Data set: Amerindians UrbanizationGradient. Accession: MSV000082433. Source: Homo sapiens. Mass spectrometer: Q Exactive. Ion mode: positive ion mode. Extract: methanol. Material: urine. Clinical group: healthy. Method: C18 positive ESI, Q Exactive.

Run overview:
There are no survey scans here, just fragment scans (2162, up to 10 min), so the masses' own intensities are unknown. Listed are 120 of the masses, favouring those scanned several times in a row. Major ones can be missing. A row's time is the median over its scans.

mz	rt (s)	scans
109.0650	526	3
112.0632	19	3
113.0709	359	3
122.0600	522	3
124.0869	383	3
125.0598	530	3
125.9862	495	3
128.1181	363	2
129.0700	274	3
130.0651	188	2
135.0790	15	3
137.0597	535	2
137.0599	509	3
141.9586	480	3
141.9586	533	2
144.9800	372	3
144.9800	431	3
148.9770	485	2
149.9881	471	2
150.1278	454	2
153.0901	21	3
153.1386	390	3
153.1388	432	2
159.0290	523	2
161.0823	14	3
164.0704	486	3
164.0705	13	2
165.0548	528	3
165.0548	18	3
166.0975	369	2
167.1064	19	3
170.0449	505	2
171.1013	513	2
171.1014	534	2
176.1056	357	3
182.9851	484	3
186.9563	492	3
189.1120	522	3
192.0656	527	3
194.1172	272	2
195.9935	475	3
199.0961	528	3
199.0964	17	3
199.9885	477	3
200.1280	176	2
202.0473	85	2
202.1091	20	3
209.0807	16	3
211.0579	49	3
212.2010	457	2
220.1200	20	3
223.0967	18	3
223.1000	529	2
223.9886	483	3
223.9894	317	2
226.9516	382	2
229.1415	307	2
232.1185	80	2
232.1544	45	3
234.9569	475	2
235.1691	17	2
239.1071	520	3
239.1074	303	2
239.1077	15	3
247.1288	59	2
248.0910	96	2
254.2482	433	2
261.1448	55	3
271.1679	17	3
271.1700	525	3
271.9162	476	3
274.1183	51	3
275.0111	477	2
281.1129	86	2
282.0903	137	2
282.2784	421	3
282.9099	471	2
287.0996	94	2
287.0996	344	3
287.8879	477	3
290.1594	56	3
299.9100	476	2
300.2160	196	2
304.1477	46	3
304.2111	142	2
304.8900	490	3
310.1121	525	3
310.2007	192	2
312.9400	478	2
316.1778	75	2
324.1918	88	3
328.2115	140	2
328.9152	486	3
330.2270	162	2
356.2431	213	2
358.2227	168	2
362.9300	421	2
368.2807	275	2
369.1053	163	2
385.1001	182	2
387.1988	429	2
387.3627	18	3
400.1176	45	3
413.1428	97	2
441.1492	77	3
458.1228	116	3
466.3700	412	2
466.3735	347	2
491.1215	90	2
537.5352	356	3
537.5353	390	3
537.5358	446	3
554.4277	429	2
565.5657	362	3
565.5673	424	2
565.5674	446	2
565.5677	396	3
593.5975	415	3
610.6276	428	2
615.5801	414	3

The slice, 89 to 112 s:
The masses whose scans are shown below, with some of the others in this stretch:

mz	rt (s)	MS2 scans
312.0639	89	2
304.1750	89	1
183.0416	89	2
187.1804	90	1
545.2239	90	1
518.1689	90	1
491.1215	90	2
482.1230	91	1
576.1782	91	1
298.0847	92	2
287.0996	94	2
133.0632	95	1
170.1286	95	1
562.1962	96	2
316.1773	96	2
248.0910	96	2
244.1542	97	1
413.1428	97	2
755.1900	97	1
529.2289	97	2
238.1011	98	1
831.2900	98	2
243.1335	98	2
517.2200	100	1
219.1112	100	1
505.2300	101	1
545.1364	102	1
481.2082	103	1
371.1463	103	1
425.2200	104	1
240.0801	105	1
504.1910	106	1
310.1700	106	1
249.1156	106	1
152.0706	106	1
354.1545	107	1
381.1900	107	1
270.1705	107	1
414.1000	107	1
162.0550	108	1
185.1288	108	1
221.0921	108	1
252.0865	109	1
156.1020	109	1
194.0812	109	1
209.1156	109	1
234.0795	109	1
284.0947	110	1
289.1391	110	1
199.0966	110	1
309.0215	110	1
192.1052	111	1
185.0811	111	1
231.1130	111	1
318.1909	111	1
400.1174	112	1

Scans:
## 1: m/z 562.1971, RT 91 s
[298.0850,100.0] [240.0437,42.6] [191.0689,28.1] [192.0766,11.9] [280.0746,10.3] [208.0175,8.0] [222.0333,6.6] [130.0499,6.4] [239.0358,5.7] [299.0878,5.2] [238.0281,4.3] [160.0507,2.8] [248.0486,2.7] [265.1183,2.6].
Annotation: Fragments with one fitting formula: 130.0499 C5H8NO3+.

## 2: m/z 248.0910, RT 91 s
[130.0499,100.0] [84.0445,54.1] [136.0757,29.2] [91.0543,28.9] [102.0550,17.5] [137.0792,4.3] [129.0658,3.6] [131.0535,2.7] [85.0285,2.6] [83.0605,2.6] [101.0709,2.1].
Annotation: Tentatively N-Phenylacetylglutamic acid, O=C(O)CCC(NC(=O)Cc1ccccc1)C(=O)O or a related isomer (C13H15NO5, [M+H-H2O]+). (p = 0.63). Likely class: Carboxylic acids and derivatives.
Peak formulas, by exact mass: 84.0445 C4H6NO+; 91.0543 C7H7+; 102.0550 C4H8NO2+; 130.0499 C5H8NO3+; 136.0757 C8H10NO+
Possible structures for C13H15NO5 [M+H-H2O]+ (probability): N-Phenylacetylglutamic acid, O=C(O)CCC(NC(=O)Cc1ccccc1)C(=O)O 45%; something else 55%

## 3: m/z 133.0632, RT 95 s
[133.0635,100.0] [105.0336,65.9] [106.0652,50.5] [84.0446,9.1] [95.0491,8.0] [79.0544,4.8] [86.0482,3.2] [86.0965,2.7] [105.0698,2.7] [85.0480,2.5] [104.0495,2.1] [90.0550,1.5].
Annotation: Fragments with one fitting formula: 79.0544 C6H7+.

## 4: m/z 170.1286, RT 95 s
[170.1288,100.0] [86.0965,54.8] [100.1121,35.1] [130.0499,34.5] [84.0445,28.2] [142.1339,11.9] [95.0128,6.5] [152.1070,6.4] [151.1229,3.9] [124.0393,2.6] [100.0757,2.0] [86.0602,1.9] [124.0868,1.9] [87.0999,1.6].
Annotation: Best ion formula, uncertain: C8H16N3O+. (p = 0.57).
Peak formulas, by exact mass: 84.0445 C4H6NO+ loss of C4H10N2; 86.0965 C5H12N+ loss of C3H4N2O; 100.1121 C6H14N+ loss of C2H2N2O; 142.1339 C7H16N3+ loss of CO; 170.1288 precursor

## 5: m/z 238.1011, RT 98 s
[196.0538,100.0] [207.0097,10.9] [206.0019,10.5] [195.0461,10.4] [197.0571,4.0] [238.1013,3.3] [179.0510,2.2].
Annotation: Tentative formulas, best first: C11H16N3OS+, score 0.68. The first would be C11H15N3OS as [M+H]+. Losses from the precursor: C3H6 to 196.0538.

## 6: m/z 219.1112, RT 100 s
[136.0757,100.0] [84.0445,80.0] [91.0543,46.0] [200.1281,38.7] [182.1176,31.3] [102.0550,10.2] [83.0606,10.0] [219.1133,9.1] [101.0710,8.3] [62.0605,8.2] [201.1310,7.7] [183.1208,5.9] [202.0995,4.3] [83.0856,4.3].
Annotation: Ion C12H15N2O2+, likely [M+H]+ of C12H14N2O2; structure open. (p = 0.85).
Peak formulas, by exact mass: 62.0605 C2H8NO+; 83.0606 C4H7N2+; 83.0856 C6H11+; 84.0445 C4H6NO+; 91.0543 C7H7+; 101.0710 C4H9N2O+; 102.0550 C4H8NO2+; 136.0757 C8H10NO+ loss of C4H5NO; 219.1133 precursor

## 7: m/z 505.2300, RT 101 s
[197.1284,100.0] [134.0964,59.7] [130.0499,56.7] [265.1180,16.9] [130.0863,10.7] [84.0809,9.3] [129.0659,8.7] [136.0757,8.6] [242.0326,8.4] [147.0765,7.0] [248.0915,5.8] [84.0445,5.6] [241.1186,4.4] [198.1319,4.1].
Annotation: Best ion formula, uncertain: C24H33N4O8+. A better scan would help confirm this. (p = 0.75).
Peak formulas, by exact mass: 84.0445 C4H6NO+; 84.0809 C5H10N+; 129.0659 C5H9N2O2+; 130.0499 C5H8NO3+; 130.0863 C6H12NO2+; 134.0964 C9H12N+; 136.0757 C8H10NO+; 147.0765 C5H11N2O3+; 197.1284 C10H17N2O2+; 241.1186 C11H17N2O4+; 248.0915 C13H14NO4+; 265.1180 C13H17N2O4+

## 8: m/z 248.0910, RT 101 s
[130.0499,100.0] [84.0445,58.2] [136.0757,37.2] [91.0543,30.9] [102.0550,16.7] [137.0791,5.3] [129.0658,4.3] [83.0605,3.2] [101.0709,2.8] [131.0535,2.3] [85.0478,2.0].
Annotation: Tentatively N-Phenylacetylglutamic acid, O=C(O)CCC(NC(=O)Cc1ccccc1)C(=O)O or a related isomer (C13H15NO5, [M+H-H2O]+). (p = 0.63). Likely class: Carboxylic acids and derivatives.
Peak formulas, by exact mass: 84.0445 C4H6NO+; 91.0543 C7H7+; 102.0550 C4H8NO2+; 130.0499 C5H8NO3+; 136.0757 C8H10NO+
Possible structures for C13H15NO5 [M+H-H2O]+ (probability): N-Phenylacetylglutamic acid, O=C(O)CCC(NC(=O)Cc1ccccc1)C(=O)O 45%; something else 55%

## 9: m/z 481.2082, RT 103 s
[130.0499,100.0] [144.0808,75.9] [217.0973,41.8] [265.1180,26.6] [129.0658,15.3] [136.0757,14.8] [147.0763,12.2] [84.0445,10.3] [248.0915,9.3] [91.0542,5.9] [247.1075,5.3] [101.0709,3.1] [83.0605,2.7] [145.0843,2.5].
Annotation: Tentative formulas, best first: C25H29N4O6+, score 0.14. Fragments with one fitting formula: 147.0763 C5H11N2O3+, 144.0808 C10H10N+, 130.0499 C5H8NO3+, 129.0658 C5H9N2O2+, 91.0542 C7H7+, 84.0445 C4H6NO+.

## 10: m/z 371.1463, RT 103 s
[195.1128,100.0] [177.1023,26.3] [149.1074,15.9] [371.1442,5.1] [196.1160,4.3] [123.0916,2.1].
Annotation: Tentative formulas, best first: C17H19N6O4+, score 0.46. Fragments with one fitting formula: 149.1074 C9H13N2+.

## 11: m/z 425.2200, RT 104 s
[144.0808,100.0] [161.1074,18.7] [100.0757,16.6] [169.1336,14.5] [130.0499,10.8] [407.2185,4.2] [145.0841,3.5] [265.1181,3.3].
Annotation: Fragments with one fitting formula: 161.1074 C10H13N2+, 144.0808 C10H10N+, 130.0499 C5H8NO3+.

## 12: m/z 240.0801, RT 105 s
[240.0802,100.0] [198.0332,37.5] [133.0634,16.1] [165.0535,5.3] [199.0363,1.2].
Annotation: [M+H]+ of C10H13N3O2S; best candidate, uncertain: 6-propylsulfonyl-1H-benzimidazol-2-amine, CCCS(=O)(=O)c1ccc2nc(N)[nH]c2c1. (p = 0.68).
Peak formulas, by exact mass: 133.0634 C7H7N3+•; 165.0535 C7H7N3O2+•; 198.0332 C7H8N3O2S+ loss of C3H6; 240.0802 precursor
Possible structures for C10H13N3O2S [M+H]+ (probability): 6-propylsulfonyl-1H-benzimidazol-2-amine, CCCS(=O)(=O)c1ccc2nc(N)[nH]c2c1 68%; 6-propan-2-ylsulfonyl-1H-benzimidazol-2-amine, CC(C)S(=O)(=O)c1ccc2nc(N)[nH]c2c1 13%; something else 19%

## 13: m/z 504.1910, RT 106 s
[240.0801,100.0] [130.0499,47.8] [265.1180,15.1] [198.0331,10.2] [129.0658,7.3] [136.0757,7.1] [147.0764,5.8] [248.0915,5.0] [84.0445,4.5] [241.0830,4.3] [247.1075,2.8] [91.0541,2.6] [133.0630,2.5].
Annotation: Tentative formulas, best first: C23H30N5O6S+, score 0.09. Fragments with one fitting formula: 147.0764 C5H11N2O3+, 130.0499 C5H8NO3+, 129.0658 C5H9N2O2+.

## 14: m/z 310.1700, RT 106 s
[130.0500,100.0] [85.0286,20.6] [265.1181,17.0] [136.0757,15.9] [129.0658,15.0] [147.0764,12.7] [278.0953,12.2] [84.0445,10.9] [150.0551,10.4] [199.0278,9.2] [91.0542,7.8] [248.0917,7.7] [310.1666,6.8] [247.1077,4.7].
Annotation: [2M+NH4]+ of C5H10N2O3; best candidate, uncertain: Glutamine, NC(=O)CCC(N)C(=O)O. Another ion of the same compound would help confirm this. (p = 0.53).
Peak formulas, by exact mass: 84.0445 C4H6NO+; 85.0286 C4H5O2+; 91.0542 C7H7+; 129.0658 C5H9N2O2+; 130.0500 C5H8NO3+; 136.0757 C8H10NO+; 147.0764 C5H11N2O3+; 150.0551 C8H8NO2+

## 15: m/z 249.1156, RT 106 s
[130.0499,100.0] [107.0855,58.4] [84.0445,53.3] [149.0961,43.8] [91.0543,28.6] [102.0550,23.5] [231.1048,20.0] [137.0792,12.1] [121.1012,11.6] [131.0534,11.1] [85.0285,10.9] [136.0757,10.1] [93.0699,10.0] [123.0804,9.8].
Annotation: Losses from the precursor: H2O to 231.1048. Fragments with one fitting formula: 121.1012 C9H13+, 107.0855 C8H11+, 93.0699 C7H9+, 91.0543 C7H7+, 85.0285 C4H5O2+.

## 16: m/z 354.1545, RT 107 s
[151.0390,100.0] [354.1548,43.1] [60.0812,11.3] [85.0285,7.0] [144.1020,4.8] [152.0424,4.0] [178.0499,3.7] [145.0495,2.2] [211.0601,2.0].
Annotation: Ion C17H24NO7+, likely [M+H]+ of C17H23NO7; structure open. (p = 0.83).
Peak formulas, by exact mass: 60.0812 C3H10N+; 85.0285 C4H5O2+; 144.1020 C7H14NO2+; 151.0390 C8H7O3+; 354.1548 precursor
Possible structures for C17H23NO7 [M+H]+ (probability): COc1cc(C(=O)CC(=O)OC(CC(=O)[O-])C[N+](C)(C)C)ccc1O (in silico) 19%; something else 81%

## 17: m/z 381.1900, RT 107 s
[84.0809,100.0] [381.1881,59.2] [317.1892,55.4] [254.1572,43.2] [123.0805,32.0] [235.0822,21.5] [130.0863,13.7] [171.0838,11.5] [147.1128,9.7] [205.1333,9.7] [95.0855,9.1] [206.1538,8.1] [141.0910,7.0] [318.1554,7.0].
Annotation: Fragments with one fitting formula: 147.1128 C6H15N2O2+, 95.0855 C7H11+, 84.0809 C5H10N+.

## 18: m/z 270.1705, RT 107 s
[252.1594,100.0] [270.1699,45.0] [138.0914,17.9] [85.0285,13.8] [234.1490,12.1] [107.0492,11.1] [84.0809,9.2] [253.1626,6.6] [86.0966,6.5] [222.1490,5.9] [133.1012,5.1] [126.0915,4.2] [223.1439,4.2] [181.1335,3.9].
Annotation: Best ion formula, uncertain: C14H24NO4+. (p = 0.80).
Peak formulas, by exact mass: 84.0809 C5H10N+; 85.0285 C4H5O2+; 86.0966 C5H12N+; 107.0492 C7H7O+; 126.0915 C7H12NO+; 133.1012 C10H13+; 138.0914 C8H12NO+; 222.1490 C13H20NO2+ loss of CH4O2; 234.1490 C14H20NO2+ loss of 2 H2O; 252.1594 C14H22NO3+ loss of H2O; 270.1699 precursor

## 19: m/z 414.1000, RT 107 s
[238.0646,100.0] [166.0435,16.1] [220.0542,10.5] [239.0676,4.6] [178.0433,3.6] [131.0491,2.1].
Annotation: Tentative formulas, best first: C13H24N3O8S2+, score 0.27.

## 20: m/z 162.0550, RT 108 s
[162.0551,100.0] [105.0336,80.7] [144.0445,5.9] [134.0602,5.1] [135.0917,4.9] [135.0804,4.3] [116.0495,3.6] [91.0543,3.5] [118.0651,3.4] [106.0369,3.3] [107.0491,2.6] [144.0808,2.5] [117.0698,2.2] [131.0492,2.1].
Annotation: The ion is C9H8NO2+. (p = 0.99).
Peak formulas, by exact mass: 91.0543 C7H7+ loss of C2HNO2; 105.0336 C7H5O+ loss of C2H3NO; 116.0495 C8H6N+ loss of CH2O2; 118.0651 C8H8N+ loss of CO2; 134.0602 C8H8NO+ loss of CO; 144.0445 C9H6NO+ loss of H2O; 162.0551 precursor

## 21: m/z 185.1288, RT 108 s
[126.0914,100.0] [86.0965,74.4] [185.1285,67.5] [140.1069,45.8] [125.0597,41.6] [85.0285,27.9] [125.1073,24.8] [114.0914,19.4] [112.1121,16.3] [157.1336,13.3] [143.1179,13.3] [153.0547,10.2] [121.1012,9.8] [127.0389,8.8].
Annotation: Ion C9H17N2O2+, likely [M+H]+ of C9H16N2O2; structure open. (p = 0.85).
Peak formulas, by exact mass: 85.0285 C4H5O2+; 86.0965 C5H12N+ loss of C4H5NO2; 112.1121 C7H14N+ loss of C2H3NO2; 114.0914 C6H12NO+ loss of C3H5NO; 125.0597 C7H9O2+ loss of C2H8N2; 125.1073 C7H13N2+ loss of C2H4O2; 126.0914 C7H12NO+ loss of C2H5NO; 140.1069 C8H14NO+ loss of CH3NO; 143.1179 C7H15N2O+ loss of C2H2O; 157.1336 C8H17N2O+ loss of CO; 185.1285 precursor

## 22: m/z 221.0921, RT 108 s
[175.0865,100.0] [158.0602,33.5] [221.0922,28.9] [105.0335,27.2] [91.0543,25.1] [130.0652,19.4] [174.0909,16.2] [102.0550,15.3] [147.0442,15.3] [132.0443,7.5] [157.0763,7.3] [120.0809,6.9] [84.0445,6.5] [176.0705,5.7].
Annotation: Ion C11H13N2O3+, likely [M+H]+ of C11H12N2O3; structure open. (p = 0.91).
Peak formulas, by exact mass: 84.0445 C4H6NO+; 91.0543 C7H7+; 102.0550 C4H8NO2+; 105.0335 C7H5O+; 120.0809 C8H10N+; 130.0652 C9H8N+ loss of C2H5NO3; 132.0443 C8H6NO+ loss of C3H7NO2; 147.0442 C9H7O2+ loss of C2H6N2O; 157.0763 C10H9N2+ loss of CH2O2 + H2O; 158.0602 C10H8NO+ loss of CH5NO2; 175.0865 C10H11N2O+ loss of CH2O2; 176.0705 C10H10NO2+ loss of CH3NO; 221.0922 precursor
Possible structures for C11H12N2O3 [M+H]+ (probability): Oxindolylalanine, NC(CC1C(=O)Nc2ccccc21)C(=O)O 45%; 5-hydroxy-l-tryptophan, NC(Cc1c[nH]c2ccc(O)cc12)C(=O)O 6%; something else 49%

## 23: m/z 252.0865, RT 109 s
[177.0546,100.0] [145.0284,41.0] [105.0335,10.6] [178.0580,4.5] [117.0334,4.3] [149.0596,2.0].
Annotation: The ion is C12H14NO5+. (p = 0.99).
Peak formulas, by exact mass: 105.0335 C7H5O+; 117.0334 C8H5O+; 145.0284 C9H5O2+; 177.0546 C10H9O3+ loss of C2H5NO2

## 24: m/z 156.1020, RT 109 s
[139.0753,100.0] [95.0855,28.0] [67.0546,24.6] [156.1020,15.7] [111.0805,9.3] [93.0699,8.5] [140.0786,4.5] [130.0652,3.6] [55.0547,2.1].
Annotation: The ion is C8H14NO2+. (p = 0.99).
Peak formulas, by exact mass: 67.0546 C5H7+ loss of C3H7NO2; 93.0699 C7H9+ loss of CH5NO2; 95.0855 C7H11+ loss of CH3NO2; 111.0805 C7H11O+ loss of CH3NO; 139.0753 C8H11O2+ loss of NH3; 156.1020 precursor

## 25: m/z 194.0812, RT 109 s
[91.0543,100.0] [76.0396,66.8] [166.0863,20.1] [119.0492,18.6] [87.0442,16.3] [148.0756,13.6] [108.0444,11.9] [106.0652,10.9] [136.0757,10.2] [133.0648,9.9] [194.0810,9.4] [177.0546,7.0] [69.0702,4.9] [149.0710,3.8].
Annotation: Ion C10H12NO3+, likely [M+H]+ of C10H11NO3; structure open. A better scan would help confirm this. (p = 0.78).
Peak formulas, by exact mass: 69.0702 C5H9+; 76.0396 C2H6NO2+; 87.0442 C4H7O2+; 91.0543 C7H7+; 106.0652 C7H8N+ loss of C3H4O3; 108.0444 C6H6NO+ loss of C4H6O2; 119.0492 C8H7O+ loss of C2H5NO2; 133.0648 C9H9O+ loss of CH3NO2; 136.0757 C8H10NO+ loss of C2H2O2; 148.0756 C9H10NO+ loss of CH2O2; 166.0863 C9H12NO2+ loss of CO; 177.0546 C10H9O3+ loss of NH3; 194.0810 precursor
Possible structures for C10H11NO3 [M+H]+ (probability): Phenylacetylglycine, O=C(O)CNC(=O)Cc1ccccc1 25%; something else 75%

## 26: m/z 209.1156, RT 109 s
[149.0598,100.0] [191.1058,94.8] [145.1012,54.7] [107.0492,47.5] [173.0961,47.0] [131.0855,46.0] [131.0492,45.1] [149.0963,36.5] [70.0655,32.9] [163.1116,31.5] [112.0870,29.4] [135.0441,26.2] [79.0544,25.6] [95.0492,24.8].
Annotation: Losses from the precursor: H2O to 191.1058. Fragments with one fitting formula: 149.0963 C10H13O+, 145.1012 C11H13+, 131.0855 C10H11+, 112.0870 C5H10N3+, 107.0492 C7H7O+, 95.0492 C6H7O+, 79.0544 C6H7+, 70.0655 C4H8N+.

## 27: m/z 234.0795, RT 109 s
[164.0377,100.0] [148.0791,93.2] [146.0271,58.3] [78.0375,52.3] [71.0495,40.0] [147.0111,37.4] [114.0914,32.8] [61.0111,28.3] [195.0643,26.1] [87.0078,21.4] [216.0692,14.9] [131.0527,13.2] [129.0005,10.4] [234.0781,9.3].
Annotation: Ion C9H16NO4S+, likely [M+H]+ of C9H15NO4S; structure open. (p = 0.93). Likely class: Fatty Acyls.
Peak formulas, by exact mass: 61.0111 C2H5S+; 71.0495 C4H7O+; 78.0375 C2H8NS+; 87.0078 C3H3O3+; 114.0914 C6H12NO+; 129.0005 C5H5O2S+; 131.0527 C6H11OS+; 146.0271 C5H8NO2S+ loss of C4H8O2; 147.0111 C5H7O3S+ loss of C4H9NO; 148.0791 C6H14NOS+ loss of C3H2O3; 164.0377 C5H10NO3S+ loss of C4H6O; 216.0692 C9H14NO3S+ loss of H2O; 234.0781 precursor
Possible structures for C9H15NO4S [M+H]+ (probability): CC(C)C(=O)NCCSC(=O)CC(=O)O 26%; CCCC(=O)NCCSC(=O)CC(=O)O (in silico) 3%; something else 71%

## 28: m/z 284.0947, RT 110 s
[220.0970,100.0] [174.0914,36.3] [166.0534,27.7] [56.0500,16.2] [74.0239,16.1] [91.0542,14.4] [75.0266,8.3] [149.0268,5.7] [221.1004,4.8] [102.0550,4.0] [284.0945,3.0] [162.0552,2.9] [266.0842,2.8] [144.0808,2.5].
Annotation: Ion C13H18NO4S+, likely [M+H]+ of C13H17NO4S; structure open. (p = 0.99). Likely class: Carboxylic acids and derivatives.
Peak formulas, by exact mass: 56.0500 C3H6N+; 74.0239 C2H4NO2+; 75.0266 C3H7S+; 91.0542 C7H7+; 149.0268 C5H9O3S+; 166.0534 C5H12NO3S+; 174.0914 C11H12NO+; 220.0970 C12H14NO3+ loss of CH4OS; 284.0945 precursor
Possible structures for C13H17NO4S [M+H]+ (probability): 4-methylsulfinyl-2-[(2-phenylacetyl)amino]butanoic acid, CS(=O)CCC(NC(=O)Cc1ccccc1)C(=O)O (in silico) 22%; something else 78%

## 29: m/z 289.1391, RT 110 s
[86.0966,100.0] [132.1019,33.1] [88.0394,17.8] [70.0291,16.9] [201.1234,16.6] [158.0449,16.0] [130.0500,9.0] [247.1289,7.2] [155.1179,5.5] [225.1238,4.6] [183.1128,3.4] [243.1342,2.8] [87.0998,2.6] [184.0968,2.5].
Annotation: Ion C12H21N2O6+, likely [M+H]+ of C12H20N2O6; structure open. (p = 1.00). Likely class: Carboxylic acids and derivatives.
Peak formulas, by exact mass: 70.0291 C3H4NO+; 86.0966 C5H12N+; 88.0394 C3H6NO2+; 130.0500 C5H8NO3+; 132.1019 C6H14NO2+; 155.1179 C8H15N2O+; 158.0449 C6H8NO4+; 201.1234 C9H17N2O3+ loss of C3H4O3; 225.1238 C11H17N2O3+ loss of CH2O2 + H2O; 247.1289 C10H19N2O5+ loss of C2H2O

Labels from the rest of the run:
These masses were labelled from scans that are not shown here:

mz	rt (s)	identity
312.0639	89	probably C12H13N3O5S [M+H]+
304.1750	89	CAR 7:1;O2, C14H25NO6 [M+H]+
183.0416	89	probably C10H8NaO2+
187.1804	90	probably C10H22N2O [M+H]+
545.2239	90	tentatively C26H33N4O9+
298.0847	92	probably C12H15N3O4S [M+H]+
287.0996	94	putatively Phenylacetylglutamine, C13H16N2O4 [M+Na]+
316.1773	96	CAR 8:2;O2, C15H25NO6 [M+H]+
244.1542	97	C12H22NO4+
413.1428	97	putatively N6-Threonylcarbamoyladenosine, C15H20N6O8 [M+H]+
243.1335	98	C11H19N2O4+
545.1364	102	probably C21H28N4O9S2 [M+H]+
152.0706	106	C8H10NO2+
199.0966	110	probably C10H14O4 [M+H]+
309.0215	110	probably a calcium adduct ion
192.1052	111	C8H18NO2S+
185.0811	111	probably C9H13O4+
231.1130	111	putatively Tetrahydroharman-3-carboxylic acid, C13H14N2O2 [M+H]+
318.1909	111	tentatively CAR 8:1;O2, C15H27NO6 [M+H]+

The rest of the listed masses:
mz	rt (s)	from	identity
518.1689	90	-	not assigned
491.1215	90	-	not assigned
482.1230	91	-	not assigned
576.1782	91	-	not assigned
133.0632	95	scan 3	not assigned
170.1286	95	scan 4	tentatively C8H16N3O+
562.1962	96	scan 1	not assigned
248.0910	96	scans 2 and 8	tentatively N-Phenylacetylglutamic acid or an isomer, C13H15NO5 [M+H-H2O]+
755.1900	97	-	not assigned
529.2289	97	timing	probably [2M+H]+ of the molecule that gives 287.0996 (putatively Phenylacetylglutamine)
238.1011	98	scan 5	not assigned
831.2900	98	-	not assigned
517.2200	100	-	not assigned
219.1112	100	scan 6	probably C12H14N2O2 [M+H]+
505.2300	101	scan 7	tentatively C24H33N4O8+
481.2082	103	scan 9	not assigned
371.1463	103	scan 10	not assigned
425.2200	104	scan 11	not assigned
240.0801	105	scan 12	tentatively 6-propylsulfonyl-1H-benzimidazol-2-amine, C10H13N3O2S [M+H]+
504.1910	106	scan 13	not assigned
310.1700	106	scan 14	tentatively Glutamine, C5H10N2O3 [2M+NH4]+
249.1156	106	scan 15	not assigned
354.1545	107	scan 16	probably C17H23NO7 [M+H]+
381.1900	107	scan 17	not assigned
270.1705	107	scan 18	tentatively C14H24NO4+
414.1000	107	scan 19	not assigned
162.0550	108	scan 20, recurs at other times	C9H8NO2+ (perhaps background, or a peak's tail)
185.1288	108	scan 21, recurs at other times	probably C9H16N2O2 [M+H]+ (perhaps background, or a peak's tail)
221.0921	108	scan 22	probably C11H12N2O3 [M+H]+
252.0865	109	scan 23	C12H14NO5+
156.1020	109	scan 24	C8H14NO2+
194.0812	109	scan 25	probably C10H11NO3 [M+H]+
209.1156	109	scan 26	not assigned
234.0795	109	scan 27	probably C9H15NO4S [M+H]+
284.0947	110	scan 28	probably C13H17NO4S [M+H]+
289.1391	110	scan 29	probably C12H20N2O6 [M+H]+
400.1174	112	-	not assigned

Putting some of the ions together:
- At 94 s, 2 masses probably come from one molecule, putatively Phenylacetylglutamine (C13H16N2O4): 287.0996 [M+Na]+ and 529.2289 [2M+H]+.